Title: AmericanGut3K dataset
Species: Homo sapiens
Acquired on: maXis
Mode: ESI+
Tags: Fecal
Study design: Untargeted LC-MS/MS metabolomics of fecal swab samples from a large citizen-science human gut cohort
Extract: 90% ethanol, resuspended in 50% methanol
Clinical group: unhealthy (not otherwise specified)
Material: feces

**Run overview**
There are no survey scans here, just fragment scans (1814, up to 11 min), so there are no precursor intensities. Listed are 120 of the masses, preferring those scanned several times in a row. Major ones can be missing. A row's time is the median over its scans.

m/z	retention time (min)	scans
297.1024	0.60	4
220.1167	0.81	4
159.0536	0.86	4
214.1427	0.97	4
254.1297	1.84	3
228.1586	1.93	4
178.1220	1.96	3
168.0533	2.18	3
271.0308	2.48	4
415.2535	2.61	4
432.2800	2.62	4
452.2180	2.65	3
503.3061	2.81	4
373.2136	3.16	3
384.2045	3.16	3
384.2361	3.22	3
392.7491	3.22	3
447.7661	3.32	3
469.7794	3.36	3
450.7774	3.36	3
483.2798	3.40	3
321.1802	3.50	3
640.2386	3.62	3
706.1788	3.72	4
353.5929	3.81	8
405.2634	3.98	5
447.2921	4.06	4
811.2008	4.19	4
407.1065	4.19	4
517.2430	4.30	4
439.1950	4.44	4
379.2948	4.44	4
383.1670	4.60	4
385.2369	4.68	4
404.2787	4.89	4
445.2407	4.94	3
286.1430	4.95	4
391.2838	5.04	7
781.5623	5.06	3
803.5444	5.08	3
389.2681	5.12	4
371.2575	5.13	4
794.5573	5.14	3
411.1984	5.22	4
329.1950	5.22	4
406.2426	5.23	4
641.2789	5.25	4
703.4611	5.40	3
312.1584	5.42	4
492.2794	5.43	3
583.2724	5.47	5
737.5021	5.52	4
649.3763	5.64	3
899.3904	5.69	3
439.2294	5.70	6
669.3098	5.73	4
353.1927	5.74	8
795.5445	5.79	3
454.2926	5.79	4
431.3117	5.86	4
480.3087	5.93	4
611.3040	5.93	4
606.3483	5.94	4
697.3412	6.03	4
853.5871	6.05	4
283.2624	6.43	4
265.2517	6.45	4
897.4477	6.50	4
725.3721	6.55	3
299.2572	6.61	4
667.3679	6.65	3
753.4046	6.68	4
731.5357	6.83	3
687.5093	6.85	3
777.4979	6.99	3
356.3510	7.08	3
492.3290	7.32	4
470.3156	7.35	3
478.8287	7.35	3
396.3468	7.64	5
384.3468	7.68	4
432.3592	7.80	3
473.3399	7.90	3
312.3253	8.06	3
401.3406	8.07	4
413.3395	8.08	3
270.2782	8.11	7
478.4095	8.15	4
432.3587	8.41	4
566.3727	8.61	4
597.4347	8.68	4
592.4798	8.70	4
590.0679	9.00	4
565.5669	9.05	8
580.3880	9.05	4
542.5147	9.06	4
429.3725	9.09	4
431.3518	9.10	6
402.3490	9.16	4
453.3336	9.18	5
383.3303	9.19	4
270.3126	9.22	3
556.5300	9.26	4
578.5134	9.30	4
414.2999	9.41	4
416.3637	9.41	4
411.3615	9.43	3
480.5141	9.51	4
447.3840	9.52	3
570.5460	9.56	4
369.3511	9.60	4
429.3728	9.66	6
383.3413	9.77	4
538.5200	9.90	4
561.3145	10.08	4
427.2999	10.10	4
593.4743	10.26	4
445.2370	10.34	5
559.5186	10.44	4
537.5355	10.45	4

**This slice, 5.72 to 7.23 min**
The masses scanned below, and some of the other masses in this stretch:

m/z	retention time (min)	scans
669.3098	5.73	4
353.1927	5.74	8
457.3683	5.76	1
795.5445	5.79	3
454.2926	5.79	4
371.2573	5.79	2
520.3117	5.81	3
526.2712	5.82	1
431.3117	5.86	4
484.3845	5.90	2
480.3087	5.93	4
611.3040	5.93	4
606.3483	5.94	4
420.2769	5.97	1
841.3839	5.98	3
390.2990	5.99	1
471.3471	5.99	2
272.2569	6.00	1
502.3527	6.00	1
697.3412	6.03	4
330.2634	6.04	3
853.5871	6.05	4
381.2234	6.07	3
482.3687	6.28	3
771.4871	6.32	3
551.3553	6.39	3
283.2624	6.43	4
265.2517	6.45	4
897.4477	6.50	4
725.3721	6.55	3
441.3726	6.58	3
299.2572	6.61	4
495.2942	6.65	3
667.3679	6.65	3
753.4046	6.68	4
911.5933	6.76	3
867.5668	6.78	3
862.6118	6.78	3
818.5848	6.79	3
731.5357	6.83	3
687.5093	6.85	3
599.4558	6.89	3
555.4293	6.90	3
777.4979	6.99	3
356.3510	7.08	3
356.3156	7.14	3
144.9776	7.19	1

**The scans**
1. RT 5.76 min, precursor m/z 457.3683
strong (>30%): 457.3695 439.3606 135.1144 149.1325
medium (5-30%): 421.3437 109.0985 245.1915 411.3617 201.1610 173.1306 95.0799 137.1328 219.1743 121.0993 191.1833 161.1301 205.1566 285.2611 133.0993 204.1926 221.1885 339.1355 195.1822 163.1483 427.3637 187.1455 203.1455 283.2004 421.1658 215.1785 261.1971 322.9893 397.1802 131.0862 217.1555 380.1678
Mass differences fit 2 H2O to 421.3437, CH2O2 to 411.3617.

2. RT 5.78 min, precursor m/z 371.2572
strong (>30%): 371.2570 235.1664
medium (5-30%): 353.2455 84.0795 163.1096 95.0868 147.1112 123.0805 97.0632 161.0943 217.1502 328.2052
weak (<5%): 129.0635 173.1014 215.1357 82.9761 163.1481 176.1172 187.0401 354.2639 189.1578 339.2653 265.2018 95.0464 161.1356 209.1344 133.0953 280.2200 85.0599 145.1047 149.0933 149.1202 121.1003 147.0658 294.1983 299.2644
Mass differences fit H2O to 353.2455. Low-mass fragments fit 133.0953 C5H13N2O2+, 123.0805 C8H11O+, 121.1003 C9H13+, 84.0795 C5H10N+. Often a marker: 84.0795 (lysine or pipecolate immonium); isomers are possible.

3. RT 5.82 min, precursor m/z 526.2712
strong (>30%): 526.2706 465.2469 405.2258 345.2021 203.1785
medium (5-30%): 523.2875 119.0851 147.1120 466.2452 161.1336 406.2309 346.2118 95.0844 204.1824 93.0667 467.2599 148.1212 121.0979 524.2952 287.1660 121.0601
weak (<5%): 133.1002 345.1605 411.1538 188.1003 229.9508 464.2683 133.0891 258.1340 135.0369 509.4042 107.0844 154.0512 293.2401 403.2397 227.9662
Mass differences fit C2H4O2 to 466.2452. Low-mass fragments fit 133.1002 C10H13+, 119.0851 C9H11+, 107.0844 C8H11+, 95.0844 C7H11+.

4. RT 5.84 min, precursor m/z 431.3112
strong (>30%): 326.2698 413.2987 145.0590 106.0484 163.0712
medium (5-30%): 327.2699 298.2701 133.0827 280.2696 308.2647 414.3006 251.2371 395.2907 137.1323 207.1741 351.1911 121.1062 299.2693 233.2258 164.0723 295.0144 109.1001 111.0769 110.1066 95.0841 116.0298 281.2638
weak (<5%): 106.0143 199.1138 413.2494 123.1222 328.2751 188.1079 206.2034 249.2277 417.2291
Best ion formula, uncertain: C27H43O4+. A better scan would help confirm this. Some main peaks are unassigned, so the spectrum may be mixed.

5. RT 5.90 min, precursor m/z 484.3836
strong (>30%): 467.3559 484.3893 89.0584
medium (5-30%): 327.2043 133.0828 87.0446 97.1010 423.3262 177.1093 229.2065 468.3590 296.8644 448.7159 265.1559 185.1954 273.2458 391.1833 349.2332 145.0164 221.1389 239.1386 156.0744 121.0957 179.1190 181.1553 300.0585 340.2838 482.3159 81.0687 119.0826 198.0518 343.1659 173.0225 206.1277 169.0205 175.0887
Mass differences fit NH3 to 467.3559. Low-mass fragments fit 97.1010 C7H13+, 89.0584 C4H9O2+. Often a marker: 89.0584 (polyethylene glycol unit); isomers are possible.

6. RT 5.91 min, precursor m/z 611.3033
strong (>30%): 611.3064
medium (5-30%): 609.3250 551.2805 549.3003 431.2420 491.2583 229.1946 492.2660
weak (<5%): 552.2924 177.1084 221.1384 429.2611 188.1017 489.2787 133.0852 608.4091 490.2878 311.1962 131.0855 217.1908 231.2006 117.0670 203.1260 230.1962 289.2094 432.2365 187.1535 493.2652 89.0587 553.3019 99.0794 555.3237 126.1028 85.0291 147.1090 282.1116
Mass differences fit C2H4O2 to 551.2805. Low-mass fragments fit 131.0855 C10H11+, 89.0587 C4H9O2+.

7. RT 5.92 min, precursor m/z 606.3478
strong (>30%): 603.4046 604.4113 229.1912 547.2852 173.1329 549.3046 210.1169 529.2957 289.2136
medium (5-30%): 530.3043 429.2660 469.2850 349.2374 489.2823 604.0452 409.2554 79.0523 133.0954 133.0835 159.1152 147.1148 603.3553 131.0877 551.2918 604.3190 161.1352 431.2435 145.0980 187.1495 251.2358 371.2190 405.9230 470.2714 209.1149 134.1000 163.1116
Best ion formula, uncertain: C29H52NO12+. A better scan would help confirm this.

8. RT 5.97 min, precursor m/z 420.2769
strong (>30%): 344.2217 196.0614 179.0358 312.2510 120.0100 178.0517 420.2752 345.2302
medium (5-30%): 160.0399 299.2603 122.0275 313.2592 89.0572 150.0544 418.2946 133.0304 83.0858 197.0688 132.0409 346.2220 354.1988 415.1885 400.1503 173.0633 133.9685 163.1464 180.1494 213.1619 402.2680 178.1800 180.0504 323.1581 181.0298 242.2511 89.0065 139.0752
Best ion formula, uncertain: C21H42NO5S+.
Peak assignments: 420.2752: C21H42NO5S+ precursor; 344.2217: C18H34NO3S+ (C3H8O2 lost); 312.2510: C18H34NO3+ (C3H8O2S lost); 213.1619: C16H21+; 196.0614: C6H14NO4S+; 181.0298: C9H9O2S+; 179.0358: C6H11O4S+; 178.0517: C6H12NO3S+; 163.1464: C12H19+; 160.0399: C6H10NO2S+; 150.0544: C8H8NO2+; 139.0752: C8H11O2+; 133.0304: C5H9O2S+; 120.0100: C3H6NO2S+; 83.0858: C6H11+

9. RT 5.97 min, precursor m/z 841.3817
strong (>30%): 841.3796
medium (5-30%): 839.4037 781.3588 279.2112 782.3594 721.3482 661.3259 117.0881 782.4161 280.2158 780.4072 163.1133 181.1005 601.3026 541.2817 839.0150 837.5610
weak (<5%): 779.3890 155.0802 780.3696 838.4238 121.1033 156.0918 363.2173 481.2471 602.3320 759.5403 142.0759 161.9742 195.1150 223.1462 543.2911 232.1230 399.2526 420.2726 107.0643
Best ion formula, uncertain: C41H54N8NaO10+. A better scan would help confirm this.
Peak assignments: 841.3796: C41H54N8NaO10+ precursor; 223.1462: C17H19+; 195.1150: C15H15+; 181.1005: C14H13+; 155.0802: C7H11N2O2+

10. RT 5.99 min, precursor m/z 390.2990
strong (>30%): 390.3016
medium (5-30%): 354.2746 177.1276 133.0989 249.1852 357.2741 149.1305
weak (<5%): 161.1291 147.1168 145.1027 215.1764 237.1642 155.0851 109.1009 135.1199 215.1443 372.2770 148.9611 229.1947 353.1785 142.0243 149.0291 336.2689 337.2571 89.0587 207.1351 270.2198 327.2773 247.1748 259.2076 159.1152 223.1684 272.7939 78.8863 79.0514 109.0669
Mass differences fit 2 H2O to 354.2746. Low-mass fragments fit 159.1152 C12H15+, 155.0851 C12H11+, 147.1168 C11H15+, 109.1009 C8H13+, 89.0587 C4H9O2+. Often a marker: 89.0587 (polyethylene glycol unit); isomers are possible.

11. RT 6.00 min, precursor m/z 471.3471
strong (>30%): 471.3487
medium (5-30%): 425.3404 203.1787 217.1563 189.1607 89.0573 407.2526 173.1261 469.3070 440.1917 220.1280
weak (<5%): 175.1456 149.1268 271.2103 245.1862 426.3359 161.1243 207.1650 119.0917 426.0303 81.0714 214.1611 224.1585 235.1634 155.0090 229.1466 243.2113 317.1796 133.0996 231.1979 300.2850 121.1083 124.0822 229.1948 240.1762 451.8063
Mass differences fit CH2O2 to 425.3404. Low-mass fragments fit 133.0996 C10H13+.

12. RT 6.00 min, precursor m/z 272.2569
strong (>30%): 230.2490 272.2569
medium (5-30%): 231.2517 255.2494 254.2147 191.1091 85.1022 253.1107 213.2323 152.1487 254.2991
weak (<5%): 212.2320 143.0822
Composition C16H34NO2+; not identified further. A better scan would help confirm this.

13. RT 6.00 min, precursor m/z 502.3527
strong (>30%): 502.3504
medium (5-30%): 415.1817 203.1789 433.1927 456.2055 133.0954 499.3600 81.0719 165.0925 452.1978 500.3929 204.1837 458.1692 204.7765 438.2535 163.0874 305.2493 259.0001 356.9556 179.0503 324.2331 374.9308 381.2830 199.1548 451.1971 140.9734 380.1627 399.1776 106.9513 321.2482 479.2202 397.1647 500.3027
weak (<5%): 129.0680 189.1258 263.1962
Best ion formula, uncertain: C30H48NO5+. A better scan would help confirm this.

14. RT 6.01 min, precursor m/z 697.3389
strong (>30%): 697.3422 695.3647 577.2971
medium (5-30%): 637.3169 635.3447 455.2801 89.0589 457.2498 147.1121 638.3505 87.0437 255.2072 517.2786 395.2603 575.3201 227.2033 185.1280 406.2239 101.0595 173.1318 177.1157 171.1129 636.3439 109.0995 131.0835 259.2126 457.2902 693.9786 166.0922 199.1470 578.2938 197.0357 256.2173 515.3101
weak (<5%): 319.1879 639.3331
Mass differences fit C2H4O2 to 637.3169. Low-mass fragments fit 173.1318 C13H17+, 101.0595 C5H9O2+, 89.0589 C4H9O2+, 87.0437 C4H7O2+. Often a marker: 89.0589 (polyethylene glycol unit); isomers are possible.

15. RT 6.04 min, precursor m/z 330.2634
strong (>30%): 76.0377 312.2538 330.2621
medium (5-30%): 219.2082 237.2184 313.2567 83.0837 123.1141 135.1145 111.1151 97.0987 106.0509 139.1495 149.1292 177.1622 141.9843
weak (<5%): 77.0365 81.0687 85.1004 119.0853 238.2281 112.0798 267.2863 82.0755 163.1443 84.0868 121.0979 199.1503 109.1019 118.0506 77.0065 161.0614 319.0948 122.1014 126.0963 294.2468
[M+H]+ of C18H35NO4; probably 3-hydroxyhexadecanoyl glycine, CCCCCCCCCCCCCC(O)CC(=O)NCC(=O)O or a near isomer.
Peak assignments: 330.2621: C18H36NO4+ precursor; 237.2184: C16H29O+ (C2H7NO3 lost); 219.2082: C16H27+; 177.1622: C13H21+; 135.1145: C10H15+; 111.1151: C8H15+; 83.0837: C6H11+; 76.0377: C2H6NO2+

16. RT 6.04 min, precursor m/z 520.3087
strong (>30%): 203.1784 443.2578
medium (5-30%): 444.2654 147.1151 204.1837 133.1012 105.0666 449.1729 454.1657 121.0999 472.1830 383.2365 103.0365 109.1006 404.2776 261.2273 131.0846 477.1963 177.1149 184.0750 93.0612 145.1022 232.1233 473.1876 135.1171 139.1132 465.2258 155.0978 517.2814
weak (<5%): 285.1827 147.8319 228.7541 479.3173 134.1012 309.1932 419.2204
Best ion formula, uncertain: C25H46NO10+. A better scan would help confirm this.
Peak assignments: 443.2578: C23H39O8+ (C2H7NO2 lost); 419.2204: C20H35O9+ (C5H11NO lost); 404.2776: C24H38NO4+; 383.2365: C21H35O6+ (C4H11NO4 lost); 285.1827: C19H25O2+; 203.1784: C15H23+; 184.0750: C12H10NO+; 147.1151: C11H15+; 133.1012: C10H13+; 131.0846: C10H11+; 121.0999: C9H13+; 109.1006: C8H13+

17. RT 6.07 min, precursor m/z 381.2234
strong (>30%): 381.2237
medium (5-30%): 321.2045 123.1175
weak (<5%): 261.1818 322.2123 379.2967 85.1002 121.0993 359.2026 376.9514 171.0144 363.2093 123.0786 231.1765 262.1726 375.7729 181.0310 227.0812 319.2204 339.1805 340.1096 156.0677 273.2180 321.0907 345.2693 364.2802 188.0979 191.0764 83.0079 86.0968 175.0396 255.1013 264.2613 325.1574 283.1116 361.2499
Best ion formula, uncertain: C19H34NaO6+. A better scan would help confirm this.
Peak assignments: 381.2237: C19H34NaO6+ precursor; 363.2093: C19H32NaO5+ (H2O lost); 325.1574: C15H26NaO6+ (C4H8 lost); 321.2045: C19H29O4+; 319.2204: C18H32NaO3+ (CH2O3 lost); 283.1116: C12H20NaO6+ (C7H14 lost); 273.2180: C17H30NaO+ (C2H4O5 lost); 123.0786: C8H11O+; 121.0993: C9H13+; 85.1002: C6H13+

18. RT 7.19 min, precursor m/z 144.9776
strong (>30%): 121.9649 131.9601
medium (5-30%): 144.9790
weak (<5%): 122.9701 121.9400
Reads as inorganic or metal-containing ion.

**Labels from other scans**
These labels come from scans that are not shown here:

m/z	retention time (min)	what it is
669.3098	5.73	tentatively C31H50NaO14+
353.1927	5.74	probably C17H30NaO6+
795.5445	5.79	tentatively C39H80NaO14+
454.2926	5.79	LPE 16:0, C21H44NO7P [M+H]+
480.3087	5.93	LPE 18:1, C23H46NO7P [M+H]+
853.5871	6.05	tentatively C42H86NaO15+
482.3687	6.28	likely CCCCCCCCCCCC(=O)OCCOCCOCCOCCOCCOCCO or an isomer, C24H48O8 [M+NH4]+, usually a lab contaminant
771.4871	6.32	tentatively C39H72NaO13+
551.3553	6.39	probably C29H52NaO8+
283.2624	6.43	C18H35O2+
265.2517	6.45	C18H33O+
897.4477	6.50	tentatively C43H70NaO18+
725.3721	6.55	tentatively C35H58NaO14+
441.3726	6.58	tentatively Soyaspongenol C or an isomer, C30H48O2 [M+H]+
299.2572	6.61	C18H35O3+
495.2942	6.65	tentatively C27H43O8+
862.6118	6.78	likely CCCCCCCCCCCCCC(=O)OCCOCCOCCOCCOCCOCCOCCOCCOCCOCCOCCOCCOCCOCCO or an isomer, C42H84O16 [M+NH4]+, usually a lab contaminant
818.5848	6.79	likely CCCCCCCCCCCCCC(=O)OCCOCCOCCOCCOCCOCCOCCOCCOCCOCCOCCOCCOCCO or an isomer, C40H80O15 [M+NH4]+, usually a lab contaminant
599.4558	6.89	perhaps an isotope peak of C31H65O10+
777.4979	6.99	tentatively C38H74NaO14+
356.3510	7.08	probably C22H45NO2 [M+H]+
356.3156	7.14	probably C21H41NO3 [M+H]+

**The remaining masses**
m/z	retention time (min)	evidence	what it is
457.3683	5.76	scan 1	unknown
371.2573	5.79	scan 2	unknown
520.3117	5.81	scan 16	tentatively C25H46NO10+
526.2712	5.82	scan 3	unknown
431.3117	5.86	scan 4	tentatively C27H43O4+ (the spectrum may be mixed)
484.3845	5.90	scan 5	unknown
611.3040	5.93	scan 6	unknown
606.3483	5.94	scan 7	tentatively C29H52NO12+
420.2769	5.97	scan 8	tentatively C21H42NO5S+
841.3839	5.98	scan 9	tentatively C41H54N8NaO10+
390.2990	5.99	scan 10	unknown
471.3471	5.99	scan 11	unknown
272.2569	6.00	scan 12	probably C16H34NO2+
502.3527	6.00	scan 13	tentatively C30H48NO5+
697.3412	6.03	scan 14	unknown
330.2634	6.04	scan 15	likely 3-hydroxyhexadecanoyl glycine or an isomer, C18H35NO4 [M+H]+
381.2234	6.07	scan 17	tentatively C19H34NaO6+
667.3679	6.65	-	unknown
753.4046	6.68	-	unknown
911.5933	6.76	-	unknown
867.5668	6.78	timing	probably [M+Na]+ of the molecule that gives 862.6118 (C42H84O16), usually a lab contaminant
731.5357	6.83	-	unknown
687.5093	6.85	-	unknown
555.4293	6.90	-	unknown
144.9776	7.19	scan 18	probably an inorganic or metal-containing ion

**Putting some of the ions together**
- At 6.78 min, 2 masses probably come from one molecule, likely CCCCCCCCCCCCCC(=O)OCCOCCOCCOCCOCCOCCOCCOCCOCCOCCOCCOCCOCCOCCO or an isomer (C42H84O16), usually a lab contaminant: 862.6118 [M+NH4]+ and 867.5668 [M+Na]+.